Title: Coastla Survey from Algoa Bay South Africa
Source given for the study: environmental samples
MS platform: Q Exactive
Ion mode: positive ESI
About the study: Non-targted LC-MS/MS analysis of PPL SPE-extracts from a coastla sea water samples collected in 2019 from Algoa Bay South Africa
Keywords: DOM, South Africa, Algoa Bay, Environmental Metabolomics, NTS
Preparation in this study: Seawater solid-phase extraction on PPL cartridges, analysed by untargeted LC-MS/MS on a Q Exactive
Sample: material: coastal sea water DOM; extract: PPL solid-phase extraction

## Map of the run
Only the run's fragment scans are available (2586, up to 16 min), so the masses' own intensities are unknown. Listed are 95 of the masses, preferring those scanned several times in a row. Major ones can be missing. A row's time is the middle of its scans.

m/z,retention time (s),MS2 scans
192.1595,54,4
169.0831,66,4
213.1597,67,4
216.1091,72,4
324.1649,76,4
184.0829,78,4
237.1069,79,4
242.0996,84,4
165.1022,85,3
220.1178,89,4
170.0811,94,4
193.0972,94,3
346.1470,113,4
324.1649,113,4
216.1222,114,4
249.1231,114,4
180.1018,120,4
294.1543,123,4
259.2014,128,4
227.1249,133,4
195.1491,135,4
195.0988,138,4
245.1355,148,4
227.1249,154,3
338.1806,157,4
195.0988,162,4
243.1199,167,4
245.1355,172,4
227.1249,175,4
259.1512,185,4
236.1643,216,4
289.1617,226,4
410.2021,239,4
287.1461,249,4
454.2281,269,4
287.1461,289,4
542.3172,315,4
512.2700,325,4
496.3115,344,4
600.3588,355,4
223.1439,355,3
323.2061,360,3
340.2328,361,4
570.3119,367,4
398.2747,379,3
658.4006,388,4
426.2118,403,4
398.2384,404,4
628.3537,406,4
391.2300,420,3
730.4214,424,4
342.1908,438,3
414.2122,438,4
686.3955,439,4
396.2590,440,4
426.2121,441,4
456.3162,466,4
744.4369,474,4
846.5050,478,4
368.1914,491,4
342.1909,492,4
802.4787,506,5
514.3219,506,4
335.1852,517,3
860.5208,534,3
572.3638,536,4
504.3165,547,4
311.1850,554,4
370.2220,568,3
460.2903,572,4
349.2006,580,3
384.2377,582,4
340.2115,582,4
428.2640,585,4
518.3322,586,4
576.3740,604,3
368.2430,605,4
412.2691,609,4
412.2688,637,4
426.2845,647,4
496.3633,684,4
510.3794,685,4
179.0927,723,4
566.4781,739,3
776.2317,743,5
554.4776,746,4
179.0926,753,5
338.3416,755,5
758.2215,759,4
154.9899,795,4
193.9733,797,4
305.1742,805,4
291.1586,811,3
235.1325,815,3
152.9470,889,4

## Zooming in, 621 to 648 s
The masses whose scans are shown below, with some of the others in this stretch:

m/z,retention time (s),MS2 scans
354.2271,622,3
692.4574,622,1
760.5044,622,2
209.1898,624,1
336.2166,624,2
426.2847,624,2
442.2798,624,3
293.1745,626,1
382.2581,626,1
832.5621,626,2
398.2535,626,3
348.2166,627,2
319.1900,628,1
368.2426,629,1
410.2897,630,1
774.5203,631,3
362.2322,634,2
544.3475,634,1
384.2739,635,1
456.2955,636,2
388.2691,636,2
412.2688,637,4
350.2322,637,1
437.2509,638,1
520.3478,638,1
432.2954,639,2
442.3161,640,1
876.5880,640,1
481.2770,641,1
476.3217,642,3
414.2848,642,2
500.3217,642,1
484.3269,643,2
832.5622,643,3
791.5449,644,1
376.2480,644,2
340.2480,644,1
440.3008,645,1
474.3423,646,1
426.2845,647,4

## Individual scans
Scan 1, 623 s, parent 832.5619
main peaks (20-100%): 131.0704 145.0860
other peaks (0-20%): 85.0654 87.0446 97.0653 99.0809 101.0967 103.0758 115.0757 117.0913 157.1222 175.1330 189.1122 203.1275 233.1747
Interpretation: Tentative composition C40H82NO16+.
Fragment ions: m/z 87.0446 C4H7O2+; m/z 99.0809 C6H11O+; m/z 103.0758 C5H11O2+; m/z 115.0757 C6H11O2+; m/z 117.0913 C6H13O2+; m/z 131.0704 C6H11O3+; m/z 145.0860 C7H13O3+; m/z 175.1330 C9H19O3+

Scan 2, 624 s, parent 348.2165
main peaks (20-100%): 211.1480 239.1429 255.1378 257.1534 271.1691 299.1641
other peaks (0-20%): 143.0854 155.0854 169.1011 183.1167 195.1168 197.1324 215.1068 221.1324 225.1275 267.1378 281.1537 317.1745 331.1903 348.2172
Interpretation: Ion formula C20H30NO4+; adduct and structure open.
Fragment ions: m/z 155.0854 C12H11+; m/z 169.1011 C13H13+; m/z 197.1324 C15H17+; m/z 211.1480 C16H19+; m/z 215.1068 C14H15O2+; m/z 221.1324 C17H17+; m/z 239.1429 C17H19O+; m/z 255.1378 C17H19O2+; m/z 257.1534 C17H21O2+; m/z 267.1378 C18H19O2+; m/z 271.1691 C18H23O2+; m/z 281.1537 C19H21O2+; m/z 299.1641 C19H23O3+; m/z 317.1745 C19H25O4+; m/z 331.1903 C20H27O4+; m/z 348.2172 C20H30NO4+ (precursor)

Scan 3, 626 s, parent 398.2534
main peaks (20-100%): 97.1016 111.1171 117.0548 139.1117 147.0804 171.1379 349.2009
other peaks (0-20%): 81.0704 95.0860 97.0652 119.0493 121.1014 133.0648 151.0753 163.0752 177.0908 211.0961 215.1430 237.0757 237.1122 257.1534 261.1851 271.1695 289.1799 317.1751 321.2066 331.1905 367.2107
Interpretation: Likely formula C21H32O6 ([M+NH4]+, ion C21H36NO6+).
Fragment ions: m/z 97.0652 C6H9O+; m/z 97.1016 C7H13+; m/z 111.1171 C8H15+; m/z 117.0548 C5H9O3+; m/z 121.1014 C9H13+; m/z 133.0648 C9H9O+; m/z 139.1117 C9H15O+; m/z 147.0804 C10H11O+; m/z 171.1379 C10H19O2+; m/z 211.0961 C11H15O4+; m/z 237.1122 C13H17O4+; m/z 289.1799 C18H25O3+; m/z 317.1751 C19H25O4+; m/z 321.2066 C19H29O4+; m/z 331.1905 C20H27O4+; m/z 349.2009 C20H29O5+

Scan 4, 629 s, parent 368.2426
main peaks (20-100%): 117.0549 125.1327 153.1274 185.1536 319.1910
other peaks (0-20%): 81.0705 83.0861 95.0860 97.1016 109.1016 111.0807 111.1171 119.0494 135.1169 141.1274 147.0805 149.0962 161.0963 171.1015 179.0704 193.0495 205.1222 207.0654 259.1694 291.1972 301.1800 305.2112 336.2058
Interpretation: Ion formula C20H34NO5+; adduct and structure open.
Fragment ions: m/z 81.0705 C6H9+; m/z 83.0861 C6H11+; m/z 95.0860 C7H11+; m/z 97.1016 C7H13+; m/z 109.1016 C8H13+; m/z 111.0807 C7H11O+; m/z 111.1171 C8H15+; m/z 117.0549 C5H9O3+; m/z 119.0494 C8H7O+; m/z 125.1327 C9H17+; m/z 135.1169 C10H15+; m/z 141.1274 C9H17O+; m/z 147.0805 C10H11O+; m/z 149.0962 C10H13O+; m/z 153.1274 C10H17O+; m/z 161.0963 C11H13O+; m/z 171.1015 C9H15O3+; m/z 179.0704 C10H11O3+; m/z 185.1536 C11H21O2+; m/z 193.0495 C10H9O4+; m/z 205.1222 C13H17O2+; m/z 259.1694 C17H23O2+; m/z 301.1800 C19H25O3+; m/z 305.2112 C19H29O3+; m/z 319.1910 C19H27O4+

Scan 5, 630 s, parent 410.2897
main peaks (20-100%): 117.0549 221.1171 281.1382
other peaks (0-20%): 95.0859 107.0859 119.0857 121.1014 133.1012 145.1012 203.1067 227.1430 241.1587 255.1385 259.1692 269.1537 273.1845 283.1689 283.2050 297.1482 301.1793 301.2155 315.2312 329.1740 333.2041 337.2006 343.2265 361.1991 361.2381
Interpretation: Likely formula C23H36O5 ([M+NH4]+, ion C23H40NO5+).
Fragment ions: m/z 95.0859 C7H11+; m/z 117.0549 C5H9O3+; m/z 121.1014 C9H13+; m/z 133.1012 C10H13+; m/z 145.1012 C11H13+; m/z 203.1067 C13H15O2+; m/z 221.1171 C13H17O3+; m/z 281.1382 C15H21O5+; m/z 337.2006 C19H29O5+; m/z 343.2265 C22H31O3+; m/z 361.2381 C22H33O4+

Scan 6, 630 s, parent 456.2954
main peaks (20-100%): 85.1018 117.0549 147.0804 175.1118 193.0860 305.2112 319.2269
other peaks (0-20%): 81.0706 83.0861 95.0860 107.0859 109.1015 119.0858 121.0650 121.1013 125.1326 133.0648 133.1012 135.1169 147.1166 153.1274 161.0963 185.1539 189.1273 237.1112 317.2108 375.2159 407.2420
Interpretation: Likely formula C24H38O7 ([M+NH4]+, ion C24H42NO7+).
Fragment ions: m/z 81.0706 C6H9+; m/z 83.0861 C6H11+; m/z 85.1018 C6H13+; m/z 95.0860 C7H11+; m/z 107.0859 C8H11+; m/z 109.1015 C8H13+; m/z 117.0549 C5H9O3+; m/z 119.0858 C9H11+; m/z 121.0650 C8H9O+; m/z 121.1013 C9H13+; m/z 125.1326 C9H17+; m/z 133.0648 C9H9O+; m/z 133.1012 C10H13+; m/z 135.1169 C10H15+; m/z 147.0804 C10H11O+; m/z 147.1166 C11H15+; m/z 153.1274 C10H17O+; m/z 161.0963 C11H13O+; m/z 175.1118 C12H15O+; m/z 185.1539 C11H21O2+; m/z 189.1273 C13H17O+; m/z 193.0860 C11H13O3+; m/z 305.2112 C19H29O3+; m/z 319.2269 C20H31O3+

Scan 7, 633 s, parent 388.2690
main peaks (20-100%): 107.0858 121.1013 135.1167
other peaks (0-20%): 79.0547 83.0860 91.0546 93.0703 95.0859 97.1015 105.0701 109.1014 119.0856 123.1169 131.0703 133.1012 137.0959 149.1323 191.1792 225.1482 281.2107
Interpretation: Likely formula C20H34O6 ([M+NH4]+, ion C20H38NO6+).
Fragment ions: m/z 83.0860 C6H11+; m/z 91.0546 C7H7+; m/z 93.0703 C7H9+; m/z 95.0859 C7H11+; m/z 107.0858 C8H11+; m/z 109.1014 C8H13+; m/z 119.0856 C9H11+; m/z 121.1013 C9H13+; m/z 131.0703 C6H11O3+; m/z 135.1167 C10H15+; m/z 149.1323 C11H17+; m/z 191.1792 C14H23+; m/z 225.1482 C13H21O3+; m/z 281.2107 C17H29O3+

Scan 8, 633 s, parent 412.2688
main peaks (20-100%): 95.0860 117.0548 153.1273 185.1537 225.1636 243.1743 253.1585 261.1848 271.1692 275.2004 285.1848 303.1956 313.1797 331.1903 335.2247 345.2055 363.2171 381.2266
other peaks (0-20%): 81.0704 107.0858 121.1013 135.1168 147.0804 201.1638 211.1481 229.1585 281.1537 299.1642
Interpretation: Likely formula C22H34O6 ([M+NH4]+, ion C22H38NO6+).
Fragment ions: m/z 81.0704 C6H9+; m/z 95.0860 C7H11+; m/z 107.0858 C8H11+; m/z 117.0548 C5H9O3+; m/z 121.1013 C9H13+; m/z 135.1168 C10H15+; m/z 147.0804 C10H11O+; m/z 153.1273 C10H17O+; m/z 185.1537 C11H21O2+; m/z 201.1638 C15H21+; m/z 211.1481 C16H19+; m/z 225.1636 C17H21+; m/z 261.1848 C17H25O2+; m/z 275.2004 C18H27O2+; m/z 281.1537 C19H21O2+; m/z 285.1848 C19H25O2+; m/z 299.1642 C19H23O3+; m/z 303.1956 C19H27O3+; m/z 313.1797 C20H25O3+; m/z 331.1903 C20H27O4+; m/z 345.2055 C21H29O4+; m/z 363.2171 C21H31O5+; m/z 381.2266 C21H33O6+

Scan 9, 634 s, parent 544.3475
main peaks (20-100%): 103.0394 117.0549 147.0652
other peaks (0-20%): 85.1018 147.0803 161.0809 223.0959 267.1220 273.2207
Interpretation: Likely formula C28H46O9 ([M+NH4]+, ion C28H50NO9+).
Fragment ions: m/z 85.1018 C6H13+; m/z 103.0394 C4H7O3+; m/z 117.0549 C5H9O3+; m/z 147.0652 C6H11O4+; m/z 147.0803 C10H11O+; m/z 161.0809 C7H13O4+

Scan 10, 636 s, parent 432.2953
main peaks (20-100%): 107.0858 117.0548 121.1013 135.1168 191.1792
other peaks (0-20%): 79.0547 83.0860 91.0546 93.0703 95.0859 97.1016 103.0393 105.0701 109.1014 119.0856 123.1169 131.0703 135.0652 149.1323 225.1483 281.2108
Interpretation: Likely formula C22H38O7 ([M+NH4]+, ion C22H42NO7+).
Fragment ions: m/z 83.0860 C6H11+; m/z 93.0703 C7H9+; m/z 95.0859 C7H11+; m/z 107.0858 C8H11+; m/z 109.1014 C8H13+; m/z 117.0548 C5H9O3+; m/z 119.0856 C9H11+; m/z 121.1013 C9H13+; m/z 131.0703 C6H11O3+; m/z 135.0652 C5H11O4+; m/z 135.1168 C10H15+; m/z 149.1323 C11H17+; m/z 191.1792 C14H23+; m/z 281.2108 C17H29O3+

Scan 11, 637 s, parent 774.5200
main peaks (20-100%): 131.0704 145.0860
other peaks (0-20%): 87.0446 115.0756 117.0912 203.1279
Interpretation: Likely formula C37H72O15 ([M+NH4]+, ion C37H76NO15+).
Fragment ions: m/z 87.0446 C4H7O2+; m/z 131.0704 C6H11O3+; m/z 145.0860 C7H13O3+

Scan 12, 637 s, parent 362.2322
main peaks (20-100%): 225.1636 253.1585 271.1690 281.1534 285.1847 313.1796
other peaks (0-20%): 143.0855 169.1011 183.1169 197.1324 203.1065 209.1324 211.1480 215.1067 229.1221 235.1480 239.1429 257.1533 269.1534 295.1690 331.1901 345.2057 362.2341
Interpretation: Ion formula C21H32NO4+; adduct and structure open.
Fragment ions: m/z 211.1480 C16H19+; m/z 225.1636 C17H21+; m/z 235.1480 C18H19+; m/z 253.1585 C18H21O+; m/z 269.1534 C18H21O2+; m/z 271.1690 C18H23O2+; m/z 281.1534 C19H21O2+; m/z 285.1847 C19H25O2+; m/z 295.1690 C20H23O2+; m/z 313.1796 C20H25O3+; m/z 331.1901 C20H27O4+; m/z 345.2057 C21H29O4+; m/z 362.2341 C21H32NO4+ (precursor)

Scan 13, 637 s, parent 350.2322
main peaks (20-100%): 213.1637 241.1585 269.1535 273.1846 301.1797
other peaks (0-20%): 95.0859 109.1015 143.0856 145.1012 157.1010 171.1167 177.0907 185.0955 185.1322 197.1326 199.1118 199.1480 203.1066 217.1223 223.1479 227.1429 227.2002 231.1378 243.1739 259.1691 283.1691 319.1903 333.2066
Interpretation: Ion formula C20H32NO4+; adduct and structure open.
Fragment ions: m/z 143.0856 C11H11+; m/z 157.1010 C12H13+; m/z 171.1167 C13H15+; m/z 185.1322 C14H17+; m/z 199.1480 C15H19+; m/z 203.1066 C13H15O2+; m/z 213.1637 C16H21+; m/z 217.1223 C14H17O2+; m/z 223.1479 C17H19+; m/z 227.2002 C14H27O2+; m/z 231.1378 C15H19O2+; m/z 241.1585 C17H21O+; m/z 259.1691 C17H23O2+; m/z 269.1535 C18H21O2+; m/z 273.1846 C18H25O2+; m/z 283.1691 C19H23O2+; m/z 301.1797 C19H25O3+; m/z 319.1903 C19H27O4+; m/z 333.2066 C20H29O4+

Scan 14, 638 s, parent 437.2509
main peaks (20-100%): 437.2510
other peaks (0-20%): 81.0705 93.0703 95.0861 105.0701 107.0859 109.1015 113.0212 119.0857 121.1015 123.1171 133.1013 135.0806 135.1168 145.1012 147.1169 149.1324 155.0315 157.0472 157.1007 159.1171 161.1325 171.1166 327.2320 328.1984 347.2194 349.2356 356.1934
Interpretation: Appears at about the same time as scan 10, and together they fit one molecule, C22H38O7, as [M+NH4]+ there and [M+Na]+ here. So this ion is probably C22H38NaO7+.
Fragment ions: m/z 81.0705 C6H9+; m/z 93.0703 C7H9+; m/z 95.0861 C7H11+; m/z 105.0701 C8H9+; m/z 107.0859 C8H11+; m/z 109.1015 C8H13+; m/z 113.0212 C3H6NaO3+; m/z 119.0857 C9H11+; m/z 121.1015 C9H13+; m/z 123.1171 C9H15+; m/z 133.1013 C10H13+; m/z 135.0806 C9H11O+; m/z 135.1168 C10H15+; m/z 145.1012 C11H13+; m/z 147.1169 C11H15+; m/z 149.1324 C11H17+; m/z 155.0315 C5H8NaO4+; m/z 157.0472 C5H10NaO4+; m/z 157.1007 C12H13+; m/z 159.1171 C12H15+; m/z 161.1325 C12H17+; m/z 171.1166 C13H15+; m/z 347.2194 C19H32NaO4+; m/z 349.2356 C19H34NaO4+; m/z 437.2510 C22H38NaO7+ (precursor)

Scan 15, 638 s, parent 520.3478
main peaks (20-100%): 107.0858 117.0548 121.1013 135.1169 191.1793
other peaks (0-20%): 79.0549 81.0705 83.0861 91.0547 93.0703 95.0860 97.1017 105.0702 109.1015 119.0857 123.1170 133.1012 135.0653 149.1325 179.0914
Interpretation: Likely formula C26H46O9 ([M+NH4]+, ion C26H50NO9+).
Fragment ions: m/z 83.0861 C6H11+; m/z 93.0703 C7H9+; m/z 95.0860 C7H11+; m/z 107.0858 C8H11+; m/z 109.1015 C8H13+; m/z 117.0548 C5H9O3+; m/z 119.0857 C9H11+; m/z 121.1013 C9H13+; m/z 135.0653 C5H11O4+; m/z 135.1169 C10H15+; m/z 149.1325 C11H17+; m/z 179.0914 C7H15O5+; m/z 191.1793 C14H23+

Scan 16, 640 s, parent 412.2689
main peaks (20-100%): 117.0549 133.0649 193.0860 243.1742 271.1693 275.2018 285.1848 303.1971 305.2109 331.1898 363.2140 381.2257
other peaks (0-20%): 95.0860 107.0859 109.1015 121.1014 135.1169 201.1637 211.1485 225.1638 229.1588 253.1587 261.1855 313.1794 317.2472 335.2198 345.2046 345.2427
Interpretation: Likely formula C22H34O6 ([M+NH4]+, ion C22H38NO6+).
Fragment ions: m/z 95.0860 C7H11+; m/z 107.0859 C8H11+; m/z 109.1015 C8H13+; m/z 117.0549 C5H9O3+; m/z 121.1014 C9H13+; m/z 133.0649 C9H9O+; m/z 135.1169 C10H15+; m/z 193.0860 C11H13O3+; m/z 201.1637 C15H21+; m/z 211.1485 C16H19+; m/z 225.1638 C17H21+; m/z 261.1855 C17H25O2+; m/z 275.2018 C18H27O2+; m/z 285.1848 C19H25O2+; m/z 305.2109 C19H29O3+; m/z 313.1794 C20H25O3+; m/z 317.2472 C21H33O2+

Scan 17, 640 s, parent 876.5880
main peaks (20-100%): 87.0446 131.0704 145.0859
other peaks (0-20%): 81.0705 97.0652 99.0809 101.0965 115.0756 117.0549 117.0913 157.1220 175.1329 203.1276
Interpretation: By mass alone: 145.0859 C7H13O3+, 131.0704 C6H11O3+, 117.0913 C6H13O2+, 117.0549 C5H9O3+, 115.0756 C6H11O2+, 99.0809 C6H11O+, 87.0446 C4H7O2+. No confident formula. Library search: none.

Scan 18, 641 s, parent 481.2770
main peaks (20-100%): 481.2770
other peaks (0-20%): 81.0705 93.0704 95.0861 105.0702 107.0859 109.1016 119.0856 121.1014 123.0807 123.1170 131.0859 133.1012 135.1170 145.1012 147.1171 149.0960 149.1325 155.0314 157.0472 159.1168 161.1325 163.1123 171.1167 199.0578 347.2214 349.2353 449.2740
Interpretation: Likely formula C24H42O8 ([M+Na]+, ion C24H42NaO8+).
Fragment ions: m/z 81.0705 C6H9+; m/z 93.0704 C7H9+; m/z 95.0861 C7H11+; m/z 105.0702 C8H9+; m/z 107.0859 C8H11+; m/z 109.1016 C8H13+; m/z 119.0856 C9H11+; m/z 121.1014 C9H13+; m/z 123.0807 C8H11O+; m/z 123.1170 C9H15+; m/z 131.0859 C10H11+; m/z 133.1012 C10H13+; m/z 135.1170 C10H15+; m/z 145.1012 C11H13+; m/z 147.1171 C11H15+; m/z 149.0960 C10H13O+; m/z 149.1325 C11H17+; m/z 155.0314 C5H8NaO4+; m/z 157.0472 C5H10NaO4+; m/z 159.1168 C12H15+; m/z 161.1325 C12H17+; m/z 163.1123 C11H15O+; m/z 171.1167 C13H15+; m/z 199.0578 C7H12NaO5+; m/z 347.2214 C21H31O4+; m/z 349.2353 C19H34NaO4+; m/z 481.2770 C24H42NaO8+ (precursor)

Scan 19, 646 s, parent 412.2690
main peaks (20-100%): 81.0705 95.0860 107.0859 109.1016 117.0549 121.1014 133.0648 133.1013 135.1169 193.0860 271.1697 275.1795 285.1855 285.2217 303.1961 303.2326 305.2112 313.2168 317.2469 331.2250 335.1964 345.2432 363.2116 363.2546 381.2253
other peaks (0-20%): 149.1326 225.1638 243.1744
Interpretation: Likely formula C22H34O6 ([M+NH4]+, ion C22H38NO6+).
Fragment ions: m/z 81.0705 C6H9+; m/z 95.0860 C7H11+; m/z 107.0859 C8H11+; m/z 109.1016 C8H13+; m/z 117.0549 C5H9O3+; m/z 121.1014 C9H13+; m/z 133.0648 C9H9O+; m/z 133.1013 C10H13+; m/z 135.1169 C10H15+; m/z 149.1326 C11H17+; m/z 193.0860 C11H13O3+; m/z 225.1638 C17H21+; m/z 285.1855 C19H25O2+; m/z 285.2217 C20H29O+; m/z 303.1961 C19H27O3+; m/z 303.2326 C20H31O2+; m/z 305.2112 C19H29O3+; m/z 313.2168 C21H29O2+

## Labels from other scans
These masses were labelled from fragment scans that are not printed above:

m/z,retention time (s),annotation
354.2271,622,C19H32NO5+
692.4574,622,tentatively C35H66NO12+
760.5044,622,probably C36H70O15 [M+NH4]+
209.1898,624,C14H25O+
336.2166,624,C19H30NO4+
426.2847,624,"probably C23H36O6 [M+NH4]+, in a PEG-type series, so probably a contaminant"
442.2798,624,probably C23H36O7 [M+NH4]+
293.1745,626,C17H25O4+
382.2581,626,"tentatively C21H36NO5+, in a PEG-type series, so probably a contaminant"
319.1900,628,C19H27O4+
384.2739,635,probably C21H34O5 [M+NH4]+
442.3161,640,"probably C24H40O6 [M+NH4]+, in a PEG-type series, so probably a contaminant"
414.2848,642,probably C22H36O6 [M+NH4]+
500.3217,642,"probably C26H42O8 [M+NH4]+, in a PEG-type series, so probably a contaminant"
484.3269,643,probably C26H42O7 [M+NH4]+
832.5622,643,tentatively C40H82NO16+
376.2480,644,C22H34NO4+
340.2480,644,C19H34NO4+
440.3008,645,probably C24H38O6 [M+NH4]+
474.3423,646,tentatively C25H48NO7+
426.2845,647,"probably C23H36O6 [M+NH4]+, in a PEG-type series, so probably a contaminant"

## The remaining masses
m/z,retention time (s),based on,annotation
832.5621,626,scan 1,tentatively C40H82NO16+
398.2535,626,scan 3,probably C21H32O6 [M+NH4]+
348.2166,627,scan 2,C20H30NO4+
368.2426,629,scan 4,"C20H34NO5+, in a PEG-type series, so probably a contaminant"
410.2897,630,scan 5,probably C23H36O5 [M+NH4]+
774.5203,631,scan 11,probably C37H72O15 [M+NH4]+
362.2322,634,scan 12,C21H32NO4+
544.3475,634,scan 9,"probably C28H46O9 [M+NH4]+, in a PEG-type series, so probably a contaminant"
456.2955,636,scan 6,"probably C24H38O7 [M+NH4]+, in a PEG-type series, so probably a contaminant"
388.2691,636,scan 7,"probably C20H34O6 [M+NH4]+, in a PEG-type series, so probably a contaminant"
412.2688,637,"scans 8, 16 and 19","probably C22H34O6 [M+NH4]+, in a PEG-type series, so probably a contaminant"
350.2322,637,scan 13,C20H32NO4+
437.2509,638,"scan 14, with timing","probably [M+Na]+ of the molecule that gives 432.2954 (C22H38O7), in a PEG-type series, so probably a contaminant"
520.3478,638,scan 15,"probably C26H46O9 [M+NH4]+, in a PEG-type series, so probably a contaminant"
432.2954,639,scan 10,"probably C22H38O7 [M+NH4]+, in a PEG-type series, so probably a contaminant"
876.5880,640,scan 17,unknown
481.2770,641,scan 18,probably C24H42O8 [M+Na]+
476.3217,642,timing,probably [M+NH4]+ of the molecule that gives 481.2770 (C24H42O8)
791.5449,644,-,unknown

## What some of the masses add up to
- At 639 s, 2 masses probably come from one molecule, C22H38O7, in a PEG-type series, so probably a contaminant: 432.2954 [M+NH4]+ and 437.2509 [M+Na]+.
- At 641 s, 2 masses probably come from one molecule, C24H42O8: 481.2770 [M+Na]+ and 476.3217 [M+NH4]+.